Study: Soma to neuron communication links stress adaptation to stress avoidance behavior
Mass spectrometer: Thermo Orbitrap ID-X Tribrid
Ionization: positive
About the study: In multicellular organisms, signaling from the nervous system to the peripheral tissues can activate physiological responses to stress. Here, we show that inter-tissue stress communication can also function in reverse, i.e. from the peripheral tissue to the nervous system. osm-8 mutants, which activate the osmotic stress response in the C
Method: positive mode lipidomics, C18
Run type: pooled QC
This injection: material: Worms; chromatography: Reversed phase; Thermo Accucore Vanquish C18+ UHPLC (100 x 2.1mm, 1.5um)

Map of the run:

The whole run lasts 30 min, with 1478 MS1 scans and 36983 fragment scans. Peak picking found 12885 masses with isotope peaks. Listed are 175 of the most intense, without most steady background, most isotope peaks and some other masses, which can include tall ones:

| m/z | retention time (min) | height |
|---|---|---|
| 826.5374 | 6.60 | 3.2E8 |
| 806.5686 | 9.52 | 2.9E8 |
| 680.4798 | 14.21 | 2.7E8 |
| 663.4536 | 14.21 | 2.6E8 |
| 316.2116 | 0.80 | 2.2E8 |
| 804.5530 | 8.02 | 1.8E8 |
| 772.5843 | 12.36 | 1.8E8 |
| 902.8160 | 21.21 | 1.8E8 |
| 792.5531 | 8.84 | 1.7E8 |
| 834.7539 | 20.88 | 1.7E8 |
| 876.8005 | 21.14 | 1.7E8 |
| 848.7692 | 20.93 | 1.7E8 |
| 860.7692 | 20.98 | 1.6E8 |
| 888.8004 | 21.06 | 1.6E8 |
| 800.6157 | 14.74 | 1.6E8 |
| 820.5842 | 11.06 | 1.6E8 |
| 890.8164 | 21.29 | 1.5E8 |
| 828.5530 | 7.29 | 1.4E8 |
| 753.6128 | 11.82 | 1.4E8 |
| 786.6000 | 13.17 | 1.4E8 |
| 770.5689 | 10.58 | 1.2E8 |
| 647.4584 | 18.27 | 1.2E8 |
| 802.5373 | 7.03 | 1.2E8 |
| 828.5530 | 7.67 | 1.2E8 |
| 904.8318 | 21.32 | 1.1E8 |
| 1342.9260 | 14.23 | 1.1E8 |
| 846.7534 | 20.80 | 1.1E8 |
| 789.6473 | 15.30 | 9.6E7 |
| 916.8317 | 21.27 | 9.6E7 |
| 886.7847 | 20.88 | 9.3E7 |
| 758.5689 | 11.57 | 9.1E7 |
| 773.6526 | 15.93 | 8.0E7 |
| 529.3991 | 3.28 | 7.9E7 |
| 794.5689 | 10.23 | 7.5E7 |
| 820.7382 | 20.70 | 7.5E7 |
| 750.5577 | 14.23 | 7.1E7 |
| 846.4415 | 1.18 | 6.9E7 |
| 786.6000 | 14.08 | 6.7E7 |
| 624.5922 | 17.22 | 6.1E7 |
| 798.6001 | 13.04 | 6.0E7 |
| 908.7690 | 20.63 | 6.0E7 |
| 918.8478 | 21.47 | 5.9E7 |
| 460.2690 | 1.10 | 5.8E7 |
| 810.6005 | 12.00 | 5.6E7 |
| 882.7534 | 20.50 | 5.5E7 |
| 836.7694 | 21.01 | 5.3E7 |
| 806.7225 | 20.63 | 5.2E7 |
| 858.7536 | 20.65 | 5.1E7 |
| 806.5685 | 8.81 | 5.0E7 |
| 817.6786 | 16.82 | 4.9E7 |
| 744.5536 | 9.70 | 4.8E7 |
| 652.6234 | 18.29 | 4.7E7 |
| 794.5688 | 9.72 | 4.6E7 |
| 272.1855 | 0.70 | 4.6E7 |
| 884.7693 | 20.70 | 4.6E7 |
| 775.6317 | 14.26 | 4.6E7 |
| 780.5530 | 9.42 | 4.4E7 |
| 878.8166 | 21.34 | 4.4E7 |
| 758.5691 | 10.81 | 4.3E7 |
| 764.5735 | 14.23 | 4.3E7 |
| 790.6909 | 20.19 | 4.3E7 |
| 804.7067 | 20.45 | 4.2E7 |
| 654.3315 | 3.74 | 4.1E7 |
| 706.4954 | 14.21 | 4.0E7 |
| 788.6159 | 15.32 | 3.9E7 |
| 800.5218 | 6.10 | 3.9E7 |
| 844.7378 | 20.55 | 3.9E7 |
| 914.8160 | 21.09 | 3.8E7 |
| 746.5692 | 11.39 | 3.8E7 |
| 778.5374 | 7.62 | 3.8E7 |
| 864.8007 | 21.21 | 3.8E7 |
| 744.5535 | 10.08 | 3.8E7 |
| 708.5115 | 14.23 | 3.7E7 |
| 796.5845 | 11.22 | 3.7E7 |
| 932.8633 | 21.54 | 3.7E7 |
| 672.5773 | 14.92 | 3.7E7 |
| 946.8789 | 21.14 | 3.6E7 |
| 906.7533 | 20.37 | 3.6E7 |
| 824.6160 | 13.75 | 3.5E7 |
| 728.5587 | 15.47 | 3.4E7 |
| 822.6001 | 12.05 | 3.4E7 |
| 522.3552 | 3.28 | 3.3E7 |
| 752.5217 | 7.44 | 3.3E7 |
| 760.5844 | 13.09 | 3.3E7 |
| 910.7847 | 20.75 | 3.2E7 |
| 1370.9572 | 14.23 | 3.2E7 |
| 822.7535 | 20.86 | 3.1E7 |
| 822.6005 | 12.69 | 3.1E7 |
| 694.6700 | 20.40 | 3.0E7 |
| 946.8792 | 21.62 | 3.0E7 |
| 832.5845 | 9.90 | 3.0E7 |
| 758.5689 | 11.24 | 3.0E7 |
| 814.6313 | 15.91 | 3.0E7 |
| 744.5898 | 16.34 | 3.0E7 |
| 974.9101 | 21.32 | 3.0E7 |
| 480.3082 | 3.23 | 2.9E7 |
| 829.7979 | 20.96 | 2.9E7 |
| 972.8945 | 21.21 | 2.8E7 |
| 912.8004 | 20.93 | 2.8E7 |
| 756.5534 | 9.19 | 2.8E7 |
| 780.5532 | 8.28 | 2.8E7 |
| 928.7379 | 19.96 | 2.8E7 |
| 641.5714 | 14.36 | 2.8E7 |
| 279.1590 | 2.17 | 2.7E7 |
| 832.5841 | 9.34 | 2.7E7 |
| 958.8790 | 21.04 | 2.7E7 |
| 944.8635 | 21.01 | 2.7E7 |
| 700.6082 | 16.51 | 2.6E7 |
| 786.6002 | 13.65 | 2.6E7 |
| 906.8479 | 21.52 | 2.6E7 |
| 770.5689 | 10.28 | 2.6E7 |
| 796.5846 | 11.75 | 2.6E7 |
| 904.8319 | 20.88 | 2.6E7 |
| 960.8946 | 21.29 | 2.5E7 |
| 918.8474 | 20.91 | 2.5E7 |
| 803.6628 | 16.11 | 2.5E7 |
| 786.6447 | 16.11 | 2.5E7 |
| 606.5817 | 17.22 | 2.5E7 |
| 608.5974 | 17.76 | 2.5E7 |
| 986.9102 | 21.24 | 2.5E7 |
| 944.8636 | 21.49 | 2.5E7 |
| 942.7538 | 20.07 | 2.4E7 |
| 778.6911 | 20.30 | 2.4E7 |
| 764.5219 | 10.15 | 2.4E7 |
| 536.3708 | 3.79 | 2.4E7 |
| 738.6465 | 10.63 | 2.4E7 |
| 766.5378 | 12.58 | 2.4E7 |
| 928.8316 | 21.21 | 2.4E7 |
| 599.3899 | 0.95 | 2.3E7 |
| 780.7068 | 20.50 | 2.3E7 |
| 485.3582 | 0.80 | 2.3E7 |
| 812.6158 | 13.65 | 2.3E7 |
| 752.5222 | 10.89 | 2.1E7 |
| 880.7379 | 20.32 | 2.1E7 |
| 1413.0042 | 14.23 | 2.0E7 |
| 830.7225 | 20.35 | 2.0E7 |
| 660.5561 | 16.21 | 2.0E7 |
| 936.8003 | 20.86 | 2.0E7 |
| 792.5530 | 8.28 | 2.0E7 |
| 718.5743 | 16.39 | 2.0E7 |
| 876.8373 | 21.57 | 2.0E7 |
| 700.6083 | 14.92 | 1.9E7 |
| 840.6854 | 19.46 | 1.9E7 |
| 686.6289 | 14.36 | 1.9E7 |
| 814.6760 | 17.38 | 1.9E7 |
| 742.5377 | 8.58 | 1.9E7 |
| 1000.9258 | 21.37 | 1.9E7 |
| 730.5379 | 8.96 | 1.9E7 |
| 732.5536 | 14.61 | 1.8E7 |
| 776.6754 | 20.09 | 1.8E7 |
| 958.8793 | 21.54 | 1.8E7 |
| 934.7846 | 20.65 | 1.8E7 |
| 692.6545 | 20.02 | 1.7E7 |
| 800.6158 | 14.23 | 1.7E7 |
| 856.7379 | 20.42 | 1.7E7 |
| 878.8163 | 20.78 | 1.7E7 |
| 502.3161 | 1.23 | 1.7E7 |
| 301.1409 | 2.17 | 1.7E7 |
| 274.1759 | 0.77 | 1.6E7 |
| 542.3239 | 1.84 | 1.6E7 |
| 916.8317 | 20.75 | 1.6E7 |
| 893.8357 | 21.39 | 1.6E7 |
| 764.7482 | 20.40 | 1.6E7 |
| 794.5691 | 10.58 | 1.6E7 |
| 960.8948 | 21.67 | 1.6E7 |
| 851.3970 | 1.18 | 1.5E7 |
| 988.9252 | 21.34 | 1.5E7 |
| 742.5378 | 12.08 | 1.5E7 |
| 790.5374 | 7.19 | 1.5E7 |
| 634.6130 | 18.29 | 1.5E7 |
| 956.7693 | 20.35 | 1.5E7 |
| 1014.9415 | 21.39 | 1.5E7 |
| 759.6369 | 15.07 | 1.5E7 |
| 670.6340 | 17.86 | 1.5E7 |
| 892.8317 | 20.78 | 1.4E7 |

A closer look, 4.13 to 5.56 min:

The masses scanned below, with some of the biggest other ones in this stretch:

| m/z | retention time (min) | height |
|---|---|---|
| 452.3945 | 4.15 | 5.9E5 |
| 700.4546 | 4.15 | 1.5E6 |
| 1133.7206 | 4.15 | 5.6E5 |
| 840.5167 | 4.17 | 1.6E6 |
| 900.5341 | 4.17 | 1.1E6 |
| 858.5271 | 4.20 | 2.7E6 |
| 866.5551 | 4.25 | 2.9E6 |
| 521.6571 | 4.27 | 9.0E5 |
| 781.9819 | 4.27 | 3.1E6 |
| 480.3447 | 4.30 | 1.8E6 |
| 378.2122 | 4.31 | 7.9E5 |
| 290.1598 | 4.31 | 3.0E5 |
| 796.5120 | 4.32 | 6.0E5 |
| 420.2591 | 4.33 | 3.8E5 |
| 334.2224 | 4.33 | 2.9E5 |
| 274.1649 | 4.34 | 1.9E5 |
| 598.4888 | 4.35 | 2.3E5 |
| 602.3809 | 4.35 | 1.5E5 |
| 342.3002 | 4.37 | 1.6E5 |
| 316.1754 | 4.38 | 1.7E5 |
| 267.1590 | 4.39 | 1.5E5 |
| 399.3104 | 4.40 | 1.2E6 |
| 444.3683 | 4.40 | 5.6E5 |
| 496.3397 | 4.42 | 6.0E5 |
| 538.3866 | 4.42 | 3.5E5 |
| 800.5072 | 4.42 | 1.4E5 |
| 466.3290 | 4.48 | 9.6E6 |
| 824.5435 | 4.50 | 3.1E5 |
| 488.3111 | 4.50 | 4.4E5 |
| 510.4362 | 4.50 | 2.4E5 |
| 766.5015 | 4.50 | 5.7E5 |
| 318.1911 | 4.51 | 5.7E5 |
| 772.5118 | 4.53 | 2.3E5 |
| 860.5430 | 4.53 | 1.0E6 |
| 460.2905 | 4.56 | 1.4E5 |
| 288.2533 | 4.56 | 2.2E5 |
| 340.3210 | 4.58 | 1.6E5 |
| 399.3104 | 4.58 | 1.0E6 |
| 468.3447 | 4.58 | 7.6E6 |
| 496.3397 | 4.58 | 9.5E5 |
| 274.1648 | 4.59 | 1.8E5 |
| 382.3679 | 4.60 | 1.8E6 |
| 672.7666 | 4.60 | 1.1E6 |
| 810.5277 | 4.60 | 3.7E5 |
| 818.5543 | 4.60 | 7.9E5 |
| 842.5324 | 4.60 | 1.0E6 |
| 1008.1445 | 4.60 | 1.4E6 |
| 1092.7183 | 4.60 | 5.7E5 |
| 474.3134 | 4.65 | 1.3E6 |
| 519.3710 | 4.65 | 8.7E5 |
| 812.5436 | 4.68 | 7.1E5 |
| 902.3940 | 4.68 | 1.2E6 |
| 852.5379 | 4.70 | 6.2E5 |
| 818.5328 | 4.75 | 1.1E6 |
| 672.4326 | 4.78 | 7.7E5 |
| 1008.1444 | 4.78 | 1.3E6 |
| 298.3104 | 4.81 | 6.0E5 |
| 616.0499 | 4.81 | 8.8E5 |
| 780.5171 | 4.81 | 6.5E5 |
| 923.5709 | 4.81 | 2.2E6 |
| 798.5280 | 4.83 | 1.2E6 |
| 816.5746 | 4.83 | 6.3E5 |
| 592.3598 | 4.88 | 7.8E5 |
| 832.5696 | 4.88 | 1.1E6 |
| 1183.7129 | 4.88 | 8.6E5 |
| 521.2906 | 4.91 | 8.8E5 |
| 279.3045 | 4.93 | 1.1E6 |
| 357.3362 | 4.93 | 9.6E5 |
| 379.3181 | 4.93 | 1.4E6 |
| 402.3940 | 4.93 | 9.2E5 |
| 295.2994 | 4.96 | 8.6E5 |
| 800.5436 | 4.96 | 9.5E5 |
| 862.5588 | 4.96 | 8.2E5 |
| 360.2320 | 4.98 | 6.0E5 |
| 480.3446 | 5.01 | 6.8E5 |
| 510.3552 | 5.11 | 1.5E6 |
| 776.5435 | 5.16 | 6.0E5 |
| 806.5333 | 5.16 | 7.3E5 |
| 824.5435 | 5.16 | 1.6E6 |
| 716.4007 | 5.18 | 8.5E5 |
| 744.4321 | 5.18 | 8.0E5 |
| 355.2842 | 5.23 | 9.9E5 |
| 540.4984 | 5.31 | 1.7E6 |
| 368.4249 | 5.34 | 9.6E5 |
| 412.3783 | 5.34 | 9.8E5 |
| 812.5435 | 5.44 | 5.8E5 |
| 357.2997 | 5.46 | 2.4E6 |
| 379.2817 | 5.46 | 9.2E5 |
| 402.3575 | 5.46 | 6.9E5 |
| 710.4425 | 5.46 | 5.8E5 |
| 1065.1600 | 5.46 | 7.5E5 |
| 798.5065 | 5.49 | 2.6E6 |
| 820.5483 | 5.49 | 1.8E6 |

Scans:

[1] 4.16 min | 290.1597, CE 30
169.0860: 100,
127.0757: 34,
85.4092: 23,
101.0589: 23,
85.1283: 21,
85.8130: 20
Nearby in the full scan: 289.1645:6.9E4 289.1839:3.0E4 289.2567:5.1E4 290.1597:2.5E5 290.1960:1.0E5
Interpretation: C13H24NO6+; most likely C13H20O6 as [M+NH4]+. No structure assigned. Estimated probability 0.93.
Peak formulas, by exact mass: 169.0860 = C9H13O3+; 127.0757 = C7H11O2+; 101.0589 = C5H9O2+

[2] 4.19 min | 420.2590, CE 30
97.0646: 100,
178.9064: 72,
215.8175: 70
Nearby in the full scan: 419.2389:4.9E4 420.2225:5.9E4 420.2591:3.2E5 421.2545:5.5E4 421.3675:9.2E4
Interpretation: Ion formula probably C20H38NO8+. This scan alone may not settle the call. Some main peaks are unassigned, so the spectrum may be mixed.

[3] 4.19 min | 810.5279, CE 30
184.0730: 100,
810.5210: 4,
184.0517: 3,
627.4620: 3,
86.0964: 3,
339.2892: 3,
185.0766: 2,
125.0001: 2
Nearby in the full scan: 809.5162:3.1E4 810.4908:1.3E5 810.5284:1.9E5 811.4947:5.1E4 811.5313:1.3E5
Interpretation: C44H77NO10P+; most likely C44H76NO10P as [M+H]+. No structure assigned. Estimated probability 0.88.
Candidates, with the chance of each: 0.04 CCCCCCCCCCCCCCCC(=O)OCC(COP(=O)([O-])OCC[N+](C)(C)C)OC(=O)CCCC=CCC1C=CC(=O)C1=CC1OC1CCCCC as [M+H]+; 0.03 CCCCCC=CC=CC(=O)CCCCCCCC(=O)OC(COC(=O)CCCCCCCCc1oc(CCC)c(C)c1C)COP(=O)(O)OCC[N+](C)(C)C as [M+H]+; 0.03 CCC=CCC(O)C=CC=CCCCCCCCC(=O)OC(COC(=O)CCCCCCCCc1oc(CCC)c(C)c1C)COP(=O)(O)OCC[N+](C)(C)C as [M+H]+; 0.03 CCC=CCC(O)C=CC=CCCCCCCCC(=O)OCC(COP(=O)(O)OCC[N+](C)(C)C)OC(=O)CCCCCCCCc1oc(CCC)c(C)c1C as [M+H]+; 0.87 none of these
Peak formulas, by exact mass: 810.5210 = C44H77NO10P+ (precursor); 184.0730 = C5H15NO4P+

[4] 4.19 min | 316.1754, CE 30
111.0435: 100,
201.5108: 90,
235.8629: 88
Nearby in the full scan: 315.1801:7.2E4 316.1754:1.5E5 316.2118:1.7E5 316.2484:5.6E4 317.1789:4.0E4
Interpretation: Ion formula probably C15H26NO6+. This scan alone may not settle the call. The spectrum may be mixed.

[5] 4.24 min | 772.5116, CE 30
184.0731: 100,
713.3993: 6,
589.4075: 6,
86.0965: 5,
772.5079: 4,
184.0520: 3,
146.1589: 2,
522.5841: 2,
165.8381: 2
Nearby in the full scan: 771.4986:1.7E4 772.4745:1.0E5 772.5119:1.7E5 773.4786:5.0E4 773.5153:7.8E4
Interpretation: [M+H]+ of PS 35:3, C41H74NO10P. Estimated probability 0.94.
Peak formulas, by exact mass: 772.5079 = C41H75NO10P+ (precursor); 184.0731 = C5H15NO4P+; 86.0965 = C5H12N+

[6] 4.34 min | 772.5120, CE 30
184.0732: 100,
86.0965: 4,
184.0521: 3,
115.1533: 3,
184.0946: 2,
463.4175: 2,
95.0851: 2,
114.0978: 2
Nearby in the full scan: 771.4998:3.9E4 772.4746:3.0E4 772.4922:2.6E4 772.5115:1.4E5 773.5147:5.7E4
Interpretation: [M+H]+ of PS 35:3, C41H74NO10P. Estimated probability 0.95.
Peak formulas, by exact mass: 184.0732 = C5H15NO4P+

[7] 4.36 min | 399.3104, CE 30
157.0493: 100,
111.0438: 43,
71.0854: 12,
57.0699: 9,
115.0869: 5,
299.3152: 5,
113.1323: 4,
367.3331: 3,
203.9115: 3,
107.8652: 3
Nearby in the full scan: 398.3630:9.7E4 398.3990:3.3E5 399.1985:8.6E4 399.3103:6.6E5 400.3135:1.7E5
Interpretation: C23H43O5+; most likely C23H42O5 as [M+H]+. No structure assigned. Estimated probability 0.97.
Peak formulas, by exact mass: 157.0493 = C7H9O4+; 111.0438 = C6H7O2+; 71.0854 = C5H11+; 57.0699 = C4H9+

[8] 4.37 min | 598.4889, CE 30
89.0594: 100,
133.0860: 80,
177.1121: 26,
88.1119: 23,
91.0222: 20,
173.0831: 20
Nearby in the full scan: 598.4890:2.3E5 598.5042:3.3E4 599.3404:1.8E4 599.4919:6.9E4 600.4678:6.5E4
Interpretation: Composition C31H68NO9+; not identified further. Estimated probability 0.95.
Peak formulas, by exact mass: 173.0831 = C11H11NO+•

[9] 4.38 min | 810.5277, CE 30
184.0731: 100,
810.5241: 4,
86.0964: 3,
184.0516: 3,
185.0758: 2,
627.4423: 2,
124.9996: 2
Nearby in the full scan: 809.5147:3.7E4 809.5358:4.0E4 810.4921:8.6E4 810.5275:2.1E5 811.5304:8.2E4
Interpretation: Composition C44H77NO10P+; not identified further. Estimated probability 1.00. Class: Glycerophospholipids.
Candidates, with the chance of each: 0.10 CCCCCCCCCCCCCCCC(=O)OCC(COP(=O)([O-])OCC[N+](C)(C)C)OC(=O)CCCC=CCC1C=CC(=O)C1=CC1OC1CCCCC as [M+H]+; 0.09 CCCCCC(=O)C=CC=CCCCCCCCC(=O)OCC(COP(=O)(O)OCC[N+](C)(C)C)OC(=O)CCCCCCCCc1oc(CCC)c(C)c1C as [M+H]+; 0.07 CCC=CCC(O)C=CC=CCCCCCCCC(=O)OC(COC(=O)CCCCCCCCc1oc(CCC)c(C)c1C)COP(=O)(O)OCC[N+](C)(C)C as [M+H]+; 0.07 CCC=CCC=CC=CC(O)CCCCCCCC(=O)OC(COC(=O)CCCCCCCCc1oc(CCC)c(C)c1C)COP(=O)(O)OCC[N+](C)(C)C as [M+H]+; 0.07 CCCCCC=CC=CC(=O)CCCCCCCC(=O)OCC(COP(=O)(O)OCC[N+](C)(C)C)OC(=O)CCCCCCCCc1oc(CCC)c(C)c1C as [M+H]+; 0.60 none of these
Peak formulas, by exact mass: 810.5241 = C44H77NO10P+ (precursor); 184.0731 = C5H15NO4P+

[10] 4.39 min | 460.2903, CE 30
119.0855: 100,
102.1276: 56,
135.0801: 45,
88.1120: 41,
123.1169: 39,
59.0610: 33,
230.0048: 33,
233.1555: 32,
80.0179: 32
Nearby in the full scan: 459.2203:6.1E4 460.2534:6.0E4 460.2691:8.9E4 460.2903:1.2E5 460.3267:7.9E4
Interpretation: Ion formula probably C23H42NO8+. The call may need more than this one scan. Estimated probability 0.69. The spectrum may be mixed.
Peak formulas, by exact mass: 135.0801 = C9H11O+; 123.1169 = C9H15+; 119.0855 = C9H11+

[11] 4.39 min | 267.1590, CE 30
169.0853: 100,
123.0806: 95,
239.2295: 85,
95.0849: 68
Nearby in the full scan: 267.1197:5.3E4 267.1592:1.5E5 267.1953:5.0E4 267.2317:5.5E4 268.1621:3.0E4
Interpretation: Composition C15H23O4+; not identified further. Estimated probability 0.99.
Candidates for C15H22O4 [M+H]+, with the chance of each: 0.26 CCC(C)(C)C(=O)OC1C2CC3C1OC(=O)C3(C)C2; 0.08 Trichodermarin A, CC1=CC23OC4CC(O)C(C)(C4(CO)O2)C3(C)CC1; 0.66 none of these
Peak formulas, by exact mass: 169.0853 = C9H13O3+ (loss of C6H10O); 123.0806 = C8H11O+; 95.0849 = C7H11+

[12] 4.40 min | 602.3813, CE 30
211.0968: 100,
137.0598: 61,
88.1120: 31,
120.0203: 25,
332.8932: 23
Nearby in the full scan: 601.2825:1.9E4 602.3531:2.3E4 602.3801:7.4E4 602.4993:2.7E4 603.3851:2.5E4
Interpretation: Ion formula probably C31H57NO8P+. This ion alone may not settle the call. Estimated probability 0.70.
Peak formulas, by exact mass: 211.0968 = C11H15O4+; 137.0598 = C8H9O2+; 88.1120 = C5H14N+

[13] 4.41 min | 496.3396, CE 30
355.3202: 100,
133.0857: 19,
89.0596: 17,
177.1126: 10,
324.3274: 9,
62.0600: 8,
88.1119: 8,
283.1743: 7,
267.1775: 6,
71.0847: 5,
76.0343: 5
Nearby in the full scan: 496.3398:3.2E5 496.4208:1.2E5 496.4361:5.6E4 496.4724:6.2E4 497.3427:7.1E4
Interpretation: Composition C24H51NO7P+; not identified further. Estimated probability 1.00.
Peak formulas, by exact mass: 355.3202 = C22H43O3+; 88.1119 = C5H14N+; 71.0847 = C5H11+; 62.0600 = C2H8NO+

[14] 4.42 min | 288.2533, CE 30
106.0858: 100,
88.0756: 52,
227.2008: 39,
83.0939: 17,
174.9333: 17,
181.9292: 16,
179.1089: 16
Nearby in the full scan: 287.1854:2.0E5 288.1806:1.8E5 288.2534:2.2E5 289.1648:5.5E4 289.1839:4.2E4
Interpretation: Lauryl diethanolamide, CCCCCCCCCCCC(=O)N(CCO)CCO or a close isomer (C16H33NO3, [M+H]+). Estimated probability 0.96.
Candidates for C16H33NO3 [M+H]+, with the chance of each: 0.15 Lauryl diethanolamide, CCCCCCCCCCCC(=O)N(CCO)CCO; 0.85 none of these
Peak formulas, by exact mass: 227.2008 = C14H27O2+ (loss of C2H7NO); 106.0858 = C4H12NO2+; 88.0756 = C4H10NO+

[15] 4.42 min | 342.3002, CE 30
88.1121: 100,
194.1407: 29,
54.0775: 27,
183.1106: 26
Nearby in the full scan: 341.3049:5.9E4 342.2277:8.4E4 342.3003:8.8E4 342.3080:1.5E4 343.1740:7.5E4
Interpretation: Ion formula probably C20H40NO3+. Estimated probability 0.77. The spectrum may be mixed.
Peak formulas, by exact mass: 88.1121 = C5H14N+

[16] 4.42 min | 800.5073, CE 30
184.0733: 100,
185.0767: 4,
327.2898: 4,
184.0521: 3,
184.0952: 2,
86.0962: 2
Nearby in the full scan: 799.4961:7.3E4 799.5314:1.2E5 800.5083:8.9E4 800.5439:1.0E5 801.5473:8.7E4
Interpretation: Composition C42H75NO11P+; not identified further. Estimated probability 0.94.
Peak formulas, by exact mass: 184.0733 = C5H15NO4P+

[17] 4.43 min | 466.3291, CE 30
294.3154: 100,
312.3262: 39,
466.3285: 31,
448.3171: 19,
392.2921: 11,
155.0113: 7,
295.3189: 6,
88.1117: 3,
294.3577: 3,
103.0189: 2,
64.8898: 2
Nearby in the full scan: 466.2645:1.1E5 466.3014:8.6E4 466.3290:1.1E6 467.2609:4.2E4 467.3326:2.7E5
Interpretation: C23H49NO6P+; most likely C23H48NO6P as [M+H]+. No structure assigned. Estimated probability 0.97. Class: Glycerophospholipids.
Peak formulas, by exact mass: 466.3285 = C23H49NO6P+ (precursor); 448.3171 = C23H47NO5P+ (loss of H2O); 392.2921 = C20H43NO4P+ (loss of C3H6O2); 312.3262 = C20H42NO+; 294.3154 = C20H40N+

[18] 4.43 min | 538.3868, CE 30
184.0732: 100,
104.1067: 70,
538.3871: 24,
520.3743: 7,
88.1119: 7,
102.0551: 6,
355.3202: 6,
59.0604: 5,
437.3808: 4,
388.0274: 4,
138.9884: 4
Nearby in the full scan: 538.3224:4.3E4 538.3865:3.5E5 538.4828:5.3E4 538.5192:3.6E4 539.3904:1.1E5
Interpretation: [M+H]+ of LPC 19:0, C27H56NO7P (rule-based lipid annotation).
Peak formulas, by exact mass: 538.3871 = C27H57NO7P+ (precursor); 520.3743 = C27H55NO6P+ (loss of H2O); 355.3202 = C22H43O3+; 184.0732 = C5H15NO4P+; 104.1067 = C5H14NO+; 102.0551 = C4H8NO2+; 88.1119 = C5H14N+

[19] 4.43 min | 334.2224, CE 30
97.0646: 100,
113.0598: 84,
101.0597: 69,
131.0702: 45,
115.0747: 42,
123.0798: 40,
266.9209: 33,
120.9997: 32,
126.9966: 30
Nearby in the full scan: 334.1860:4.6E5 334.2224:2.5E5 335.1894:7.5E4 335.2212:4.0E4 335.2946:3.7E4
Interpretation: Composition C16H32NO6+; not identified further. Estimated probability 0.96.
Peak formulas, by exact mass: 131.0702 = C6H11O3+; 123.0798 = C8H11O+; 115.0747 = C6H11O2+; 113.0598 = C6H9O2+; 101.0597 = C5H9O2+; 97.0646 = C6H9O+

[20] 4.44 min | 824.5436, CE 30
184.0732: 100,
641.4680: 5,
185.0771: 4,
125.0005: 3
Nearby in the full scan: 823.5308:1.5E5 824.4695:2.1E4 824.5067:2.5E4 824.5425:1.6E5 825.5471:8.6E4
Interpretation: Composition C45H79NO10P+; not identified further. Estimated probability 1.00.
Peak formulas, by exact mass: 641.4680 = C40H66O4P+; 184.0732 = C5H15NO4P+

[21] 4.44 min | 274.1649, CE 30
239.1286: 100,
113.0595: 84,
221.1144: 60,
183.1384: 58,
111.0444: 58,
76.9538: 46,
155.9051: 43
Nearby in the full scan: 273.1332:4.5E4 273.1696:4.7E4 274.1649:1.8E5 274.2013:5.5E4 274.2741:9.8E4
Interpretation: Composition C13H24NO5+; not identified further. This scan alone may not settle the call. The spectrum may be mixed.

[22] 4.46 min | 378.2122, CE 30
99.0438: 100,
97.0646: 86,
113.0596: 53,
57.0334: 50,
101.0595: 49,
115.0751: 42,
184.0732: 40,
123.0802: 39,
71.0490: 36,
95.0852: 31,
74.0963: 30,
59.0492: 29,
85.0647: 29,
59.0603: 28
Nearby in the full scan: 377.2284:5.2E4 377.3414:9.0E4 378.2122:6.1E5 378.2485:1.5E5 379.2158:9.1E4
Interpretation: Level 4: C17H32NO8+.
Peak formulas, by exact mass: 123.0802 = C8H11O+; 115.0751 = C6H11O2+; 113.0596 = C6H9O2+; 101.0595 = C5H9O2+; 99.0438 = C5H7O2+; 97.0646 = C6H9O+; 95.0852 = C7H11+; 85.0647 = C5H9O+; 71.0490 = C4H7O+; 59.0492 = C3H7O+; 57.0334 = C3H5O+

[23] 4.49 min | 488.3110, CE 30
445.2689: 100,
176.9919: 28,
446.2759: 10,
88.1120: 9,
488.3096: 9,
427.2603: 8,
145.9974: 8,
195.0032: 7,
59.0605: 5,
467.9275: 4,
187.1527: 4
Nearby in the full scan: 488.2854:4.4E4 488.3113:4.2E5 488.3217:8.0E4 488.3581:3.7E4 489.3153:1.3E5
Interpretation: Appears at about the same time as scan 17, and together they fit one molecule, C23H48NO6P, as [M+H]+ there and [M+Na]+ here. Probably LPE O-18:1, C23H48NO6P, as [M+Na]+. Estimated probability 0.71.
Peak formulas, by exact mass: 488.3096 = C23H48NNaO6P+ (precursor); 445.2689 = C21H43NaO6P+ (loss of C2H5N); 195.0032 = C3H9NaO6P+; 176.9919 = C3H7NaO5P+; 145.9974 = C2H6NNaO3P+; 88.1120 = C5H14N+

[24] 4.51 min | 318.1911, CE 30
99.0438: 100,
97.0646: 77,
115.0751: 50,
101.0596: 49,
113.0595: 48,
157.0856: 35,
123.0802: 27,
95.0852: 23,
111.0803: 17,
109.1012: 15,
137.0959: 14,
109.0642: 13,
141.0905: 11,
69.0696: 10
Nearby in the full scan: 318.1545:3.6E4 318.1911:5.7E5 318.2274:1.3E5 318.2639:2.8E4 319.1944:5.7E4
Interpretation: Composition C15H28NO6+; not identified further. Estimated probability 0.94.
Peak formulas, by exact mass: 157.0856 = C8H13O3+; 141.0905 = C8H13O2+; 137.0959 = C9H13O+; 123.0802 = C8H11O+; 115.0751 = C6H11O2+; 113.0595 = C6H9O2+; 111.0803 = C7H11O+; 109.1012 = C8H13+; 109.0642 = C7H9O+; 101.0596 = C5H9O2+; 99.0438 = C5H7O2+; 97.0646 = C6H9O+; 95.0852 = C7H11+; 69.0696 = C5H9+

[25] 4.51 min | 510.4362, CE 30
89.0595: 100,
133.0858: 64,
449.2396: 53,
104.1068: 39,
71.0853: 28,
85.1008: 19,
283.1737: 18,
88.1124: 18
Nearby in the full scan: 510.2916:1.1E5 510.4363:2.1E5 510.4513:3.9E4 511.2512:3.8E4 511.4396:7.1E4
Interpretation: Composition C27H60NO7+; not identified further. This scan alone may not settle the call. Estimated probability 0.94.
Peak formulas, by exact mass: 283.1737 = C12H27O7+; 85.1008 = C6H13+; 71.0853 = C5H11+

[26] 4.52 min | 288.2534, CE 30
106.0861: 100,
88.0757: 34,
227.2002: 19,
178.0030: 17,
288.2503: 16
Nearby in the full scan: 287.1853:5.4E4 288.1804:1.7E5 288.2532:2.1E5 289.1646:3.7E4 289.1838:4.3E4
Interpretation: Lauryl diethanolamide, CCCCCCCCCCCC(=O)N(CCO)CCO or a close isomer (C16H33NO3, [M+H]+). Estimated probability 0.99.
Candidates for C16H33NO3 [M+H]+, with the chance of each: 0.16 Lauryl diethanolamide, CCCCCCCCCCCC(=O)N(CCO)CCO; 0.84 none of these
Peak formulas, by exact mass: 288.2503 = C16H34NO3+ (precursor); 227.2002 = C14H27O2+ (loss of C2H7NO); 106.0861 = C4H12NO2+; 88.0757 = C4H10NO+

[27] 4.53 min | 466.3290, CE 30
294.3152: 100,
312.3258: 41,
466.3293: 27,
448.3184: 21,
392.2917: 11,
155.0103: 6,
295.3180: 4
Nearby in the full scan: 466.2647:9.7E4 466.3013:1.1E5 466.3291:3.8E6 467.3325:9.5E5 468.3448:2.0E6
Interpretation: Elutes with scan 23, and together they fit one molecule, C23H48NO6P, as [M+Na]+ there and [M+H]+ here. That would make the ion C23H49NO6P+.
Peak formulas, by exact mass: 466.3293 = C23H49NO6P+ (precursor); 448.3184 = C23H47NO5P+ (loss of H2O); 392.2917 = C20H43NO4P+ (loss of C3H6O2); 312.3258 = C20H42NO+; 294.3152 = C20H40N+; 155.0103 = C3H8O5P+

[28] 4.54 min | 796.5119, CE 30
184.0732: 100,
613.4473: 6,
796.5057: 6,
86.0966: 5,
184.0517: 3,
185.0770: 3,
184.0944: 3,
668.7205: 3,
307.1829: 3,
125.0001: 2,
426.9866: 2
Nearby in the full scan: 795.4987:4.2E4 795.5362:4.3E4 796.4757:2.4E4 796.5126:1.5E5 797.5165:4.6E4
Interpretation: Composition C43H75NO10P+; not identified further. Estimated probability 0.98. Class: Glycerophospholipids.
Candidates for C43H75NO10P [M]+, with the chance of each: 0.06 CCCc1cc(C)c(CCCCCCCCC(=O)OCC(COP(=O)(O)OCC[N+](C)(C)C)OC(=O)CCCCCCCCc2oc(CCC)c(C)c2C)o1 (in silico); 0.05 CCCc1cc(C)c(CCCCCCCCC(=O)OC(COC(=O)CCCCCCCCc2oc(CCC)c(C)c2C)COP(=O)(O)OCC[N+](C)(C)C)o1 (in silico); 0.89 none of these
Peak formulas, by exact mass: 796.5057 = C43H75NO10P+ (precursor); 184.0732 = C5H15NO4P+; 86.0966 = C5H12N+

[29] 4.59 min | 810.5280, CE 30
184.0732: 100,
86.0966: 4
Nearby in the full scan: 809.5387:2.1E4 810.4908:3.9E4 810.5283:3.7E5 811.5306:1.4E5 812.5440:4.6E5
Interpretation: Composition C44H77NO10P+; not identified further. Estimated probability 0.98.
Candidates, with the chance of each: 0.16 PC(DiMe(9,3)/DiMe(9,3)), CCCc1oc(CCCCCCCCC(=O)OCC(COP(=O)(O)OCC[N+](C)(C)C)OC(=O)CCCCCCCCc2oc(CCC)c(C)c2C)c(C)c1C as [M]+; 0.05 CCCCCC(=O)C=CC=CCCCCCCCC(=O)OCC(COP(=O)(O)OCC[N+](C)(C)C)OC(=O)CCCCCCCCc1oc(CCC)c(C)c1C as [M+H]+; 0.05 CCCCCC(=O)C=CC=CCCCCCCCC(=O)OC(COC(=O)CCCCCCCCc1oc(CCC)c(C)c1C)COP(=O)(O)OCC[N+](C)(C)C as [M+H]+; 0.04 CCCCCC=CCC1C=CC(=O)C1=CC1OC1CCCC(=O)OC(COC(=O)CCCCCCCCCCCCCCC)COP(=O)(O)OCC[N+](C)(C)C as [M]+; 0.04 CCC=CCC=CC=CC(O)CCCCCCCC(=O)OC(COC(=O)CCCCCCCCc1oc(CCC)c(C)c1C)COP(=O)(O)OCC[N+](C)(C)C as [M+H]+; 0.66 none of these
Peak formulas, by exact mass: 184.0732 = C5H15NO4P+; 86.0966 = C5H12N+

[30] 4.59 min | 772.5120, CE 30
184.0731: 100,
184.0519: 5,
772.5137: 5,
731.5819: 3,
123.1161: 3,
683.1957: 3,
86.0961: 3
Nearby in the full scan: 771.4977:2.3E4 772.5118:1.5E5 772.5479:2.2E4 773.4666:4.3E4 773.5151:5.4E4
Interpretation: C41H75NO10P+; most likely C41H74NO10P as [M+H]+. No structure assigned. Estimated probability 0.91. Class: Glycerophospholipids.
Peak formulas, by exact mass: 772.5137 = C41H75NO10P+ (precursor); 184.0731 = C5H15NO4P+

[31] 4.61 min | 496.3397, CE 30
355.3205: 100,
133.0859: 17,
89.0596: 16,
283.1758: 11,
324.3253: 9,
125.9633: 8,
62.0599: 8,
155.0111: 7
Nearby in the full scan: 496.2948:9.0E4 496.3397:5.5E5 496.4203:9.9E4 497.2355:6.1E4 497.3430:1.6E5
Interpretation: Fragments are those of a lysophosphatidylethanolamine. Mass fits LPE 19:0, C24H50NO7P, as [M+H]+.
Peak formulas, by exact mass: 355.3205 = C22H43O3+; 324.3253 = C21H42NO+; 62.0599 = C2H8NO+

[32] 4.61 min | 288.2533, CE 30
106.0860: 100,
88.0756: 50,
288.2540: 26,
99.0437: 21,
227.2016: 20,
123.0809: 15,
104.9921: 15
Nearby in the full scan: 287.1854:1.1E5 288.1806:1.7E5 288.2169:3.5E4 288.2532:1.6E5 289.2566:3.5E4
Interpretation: Lauryl diethanolamide, CCCCCCCCCCCC(=O)N(CCO)CCO or a close isomer (C16H33NO3, [M+H]+). Estimated probability 0.97. Class: Fatty Acyls.
Candidates for C16H33NO3 [M+H]+, with the chance of each: 0.16 Lauryl diethanolamide, CCCCCCCCCCCC(=O)N(CCO)CCO; 0.84 none of these
Peak formulas, by exact mass: 288.2540 = C16H34NO3+ (precursor); 123.0809 = C8H11O+; 106.0860 = C4H12NO2+; 99.0437 = C5H7O2+; 88.0756 = C4H10NO+

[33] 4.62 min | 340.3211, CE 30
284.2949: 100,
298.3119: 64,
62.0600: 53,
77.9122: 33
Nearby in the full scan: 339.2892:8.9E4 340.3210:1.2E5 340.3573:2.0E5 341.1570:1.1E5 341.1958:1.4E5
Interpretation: Tentatively the lipid NAE 19:1 (C21H41NO2, [M+H]+). Estimated probability 0.60. The spectrum may be mixed.
Peak formulas, by exact mass: 284.2949 = C18H38NO+ (loss of C3H4O); 62.0600 = C2H8NO+

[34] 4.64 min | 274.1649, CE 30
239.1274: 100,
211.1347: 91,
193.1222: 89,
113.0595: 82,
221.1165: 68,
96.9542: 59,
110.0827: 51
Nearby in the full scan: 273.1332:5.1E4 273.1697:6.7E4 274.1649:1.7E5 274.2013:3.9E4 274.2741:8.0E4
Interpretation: C13H24NO5+; most likely C13H20O5 as [M+NH4]+. No structure assigned. Estimated probability 0.96.
Peak formulas, by exact mass: 239.1274 = C13H19O4+ (loss of H2O + NH3); 221.1165 = C13H17O3+ (loss of 2 H2O + NH3); 193.1222 = C12H17O2+; 113.0595 = C6H9O2+

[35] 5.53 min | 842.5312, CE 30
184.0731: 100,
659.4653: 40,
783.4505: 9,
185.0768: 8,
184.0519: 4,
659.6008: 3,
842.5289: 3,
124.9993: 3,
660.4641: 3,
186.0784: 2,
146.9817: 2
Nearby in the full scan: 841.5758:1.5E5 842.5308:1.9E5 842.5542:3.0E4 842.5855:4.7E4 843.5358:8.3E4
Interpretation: Composition C46H78NNaO9P+; not identified further. This ion alone may not settle the call. Estimated probability 0.97.

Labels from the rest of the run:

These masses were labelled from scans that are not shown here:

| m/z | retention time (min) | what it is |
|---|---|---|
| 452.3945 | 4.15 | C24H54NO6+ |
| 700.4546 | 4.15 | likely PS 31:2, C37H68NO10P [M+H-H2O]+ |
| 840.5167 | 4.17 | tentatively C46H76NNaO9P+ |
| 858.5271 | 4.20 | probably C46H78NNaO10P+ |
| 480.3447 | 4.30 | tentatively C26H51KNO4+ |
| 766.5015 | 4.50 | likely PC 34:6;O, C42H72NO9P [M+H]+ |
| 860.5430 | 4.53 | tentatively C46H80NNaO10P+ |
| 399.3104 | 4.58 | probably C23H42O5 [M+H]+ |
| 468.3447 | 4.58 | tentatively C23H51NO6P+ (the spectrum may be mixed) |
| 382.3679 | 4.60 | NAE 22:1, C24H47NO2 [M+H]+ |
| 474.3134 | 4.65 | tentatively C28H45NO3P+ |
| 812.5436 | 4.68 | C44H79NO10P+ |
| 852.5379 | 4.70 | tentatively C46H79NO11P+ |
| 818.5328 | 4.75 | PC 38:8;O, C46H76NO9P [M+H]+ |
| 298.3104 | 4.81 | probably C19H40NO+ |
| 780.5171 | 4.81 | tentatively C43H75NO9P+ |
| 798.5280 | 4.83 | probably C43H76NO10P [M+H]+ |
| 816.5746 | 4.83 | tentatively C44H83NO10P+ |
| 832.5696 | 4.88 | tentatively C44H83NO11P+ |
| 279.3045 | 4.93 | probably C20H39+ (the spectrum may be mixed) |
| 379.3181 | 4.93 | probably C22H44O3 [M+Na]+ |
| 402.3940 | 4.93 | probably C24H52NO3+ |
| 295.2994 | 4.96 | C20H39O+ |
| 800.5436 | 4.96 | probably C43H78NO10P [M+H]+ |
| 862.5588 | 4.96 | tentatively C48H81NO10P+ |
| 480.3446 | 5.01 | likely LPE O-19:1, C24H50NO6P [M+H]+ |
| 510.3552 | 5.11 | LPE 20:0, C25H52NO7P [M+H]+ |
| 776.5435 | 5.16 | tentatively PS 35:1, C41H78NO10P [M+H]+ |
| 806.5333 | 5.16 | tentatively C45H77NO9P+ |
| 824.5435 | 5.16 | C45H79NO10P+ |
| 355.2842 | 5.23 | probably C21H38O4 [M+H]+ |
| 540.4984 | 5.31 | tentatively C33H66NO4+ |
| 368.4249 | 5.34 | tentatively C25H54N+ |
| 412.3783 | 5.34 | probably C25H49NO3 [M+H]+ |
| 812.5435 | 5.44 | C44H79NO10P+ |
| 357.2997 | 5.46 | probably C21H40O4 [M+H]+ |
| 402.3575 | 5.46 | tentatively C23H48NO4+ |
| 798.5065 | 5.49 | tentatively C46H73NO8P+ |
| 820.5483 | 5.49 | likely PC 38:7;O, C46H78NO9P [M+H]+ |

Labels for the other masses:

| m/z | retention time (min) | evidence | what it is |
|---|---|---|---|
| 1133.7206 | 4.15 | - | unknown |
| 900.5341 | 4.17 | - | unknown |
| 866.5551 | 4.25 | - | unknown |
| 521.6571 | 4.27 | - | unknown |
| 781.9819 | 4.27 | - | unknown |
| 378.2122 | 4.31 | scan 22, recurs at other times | C17H32NO8+ (perhaps background, or a peak's tail) |
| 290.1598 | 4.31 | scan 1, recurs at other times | probably C13H20O6 [M+NH4]+ (perhaps background, or a peak's tail) |
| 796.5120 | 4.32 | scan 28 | C43H75NO10P+ |
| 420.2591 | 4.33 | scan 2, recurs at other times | tentatively C20H38NO8+ (the spectrum may be mixed) (perhaps background, or a peak's tail) |
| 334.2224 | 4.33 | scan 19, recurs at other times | C16H32NO6+ (perhaps background, or a peak's tail) |
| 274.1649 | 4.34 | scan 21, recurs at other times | probably C13H24NO5+ (the spectrum may be mixed) (perhaps background, or a peak's tail) |
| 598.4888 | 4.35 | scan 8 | C31H68NO9+ |
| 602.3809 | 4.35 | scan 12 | tentatively C31H57NO8P+ |
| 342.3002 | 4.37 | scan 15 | tentatively C20H40NO3+ (the spectrum may be mixed) |
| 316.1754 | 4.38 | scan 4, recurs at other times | tentatively C15H26NO6+ (the spectrum may be mixed) (perhaps background, or a peak's tail) |
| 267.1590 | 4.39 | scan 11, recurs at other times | C15H23O4+ (perhaps background, or a peak's tail) |
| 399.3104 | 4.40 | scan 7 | probably C23H42O5 [M+H]+ |
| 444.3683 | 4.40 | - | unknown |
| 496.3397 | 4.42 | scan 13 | C24H51NO7P+ |
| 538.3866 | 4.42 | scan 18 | LPC 19:0, C27H56NO7P [M+H]+ |
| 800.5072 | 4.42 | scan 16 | C42H75NO11P+ |
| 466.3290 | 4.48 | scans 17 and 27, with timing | probably [M+H]+ of the molecule that gives 488.3111 (likely LPE O-18:1) |
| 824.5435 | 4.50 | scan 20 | C45H79NO10P+ |
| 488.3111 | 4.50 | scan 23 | likely LPE O-18:1, C23H48NO6P [M+Na]+ |
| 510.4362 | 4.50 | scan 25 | probably C27H60NO7+ |
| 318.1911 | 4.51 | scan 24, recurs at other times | C15H28NO6+ (perhaps background, or a peak's tail) |
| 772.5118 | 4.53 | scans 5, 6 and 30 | PS 35:3, C41H74NO10P [M+H]+ |
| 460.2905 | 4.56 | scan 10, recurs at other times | tentatively C23H42NO8+ (the spectrum may be mixed) (perhaps background, or a peak's tail) |
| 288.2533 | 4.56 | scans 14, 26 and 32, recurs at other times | Lauryl diethanolamide or an isomer, C16H33NO3 [M+H]+, usually a lab contaminant (perhaps background, or a peak's tail) |
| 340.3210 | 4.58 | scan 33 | tentatively NAE 19:1, C21H41NO2 [M+H]+ (the spectrum may be mixed) |
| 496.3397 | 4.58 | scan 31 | LPE 19:0, C24H50NO7P [M+H]+ |
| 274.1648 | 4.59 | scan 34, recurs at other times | probably C13H20O5 [M+NH4]+ (perhaps background, or a peak's tail) |
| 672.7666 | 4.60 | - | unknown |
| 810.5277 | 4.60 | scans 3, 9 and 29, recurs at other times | probably C44H76NO10P [M+H]+ (perhaps background, or a peak's tail) |
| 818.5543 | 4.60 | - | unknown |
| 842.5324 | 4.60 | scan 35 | probably C46H78NNaO9P+ |
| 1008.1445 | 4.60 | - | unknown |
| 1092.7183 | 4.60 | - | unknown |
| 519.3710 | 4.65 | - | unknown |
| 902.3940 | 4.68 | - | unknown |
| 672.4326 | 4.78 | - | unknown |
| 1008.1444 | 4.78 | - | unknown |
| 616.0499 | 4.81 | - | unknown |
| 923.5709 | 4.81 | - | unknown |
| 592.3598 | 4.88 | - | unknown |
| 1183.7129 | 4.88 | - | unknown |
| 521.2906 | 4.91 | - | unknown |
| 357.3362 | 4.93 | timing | probably [M+H]+ of the molecule that gives 379.3181 (C22H44O3) |
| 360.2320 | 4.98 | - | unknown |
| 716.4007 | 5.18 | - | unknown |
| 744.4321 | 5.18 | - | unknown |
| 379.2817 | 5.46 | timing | probably [M+Na]+ of the molecule that gives 357.2997 (C21H40O4) |
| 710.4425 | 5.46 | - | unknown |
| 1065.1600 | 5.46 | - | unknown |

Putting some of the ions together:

- At 4.50 min, 2 masses probably come from one molecule, likely LPE O-18:1 (C23H48NO6P): 488.3111 [M+Na]+ and 466.3290 [M+H]+.
- At 4.93 min, 2 masses probably come from one molecule, C22H44O3: 379.3181 [M+Na]+ and 357.3362 [M+H]+.
- At 5.46 min, 2 masses probably come from one molecule, C21H40O4: 357.2997 [M+H]+ and 379.2817 [M+Na]+.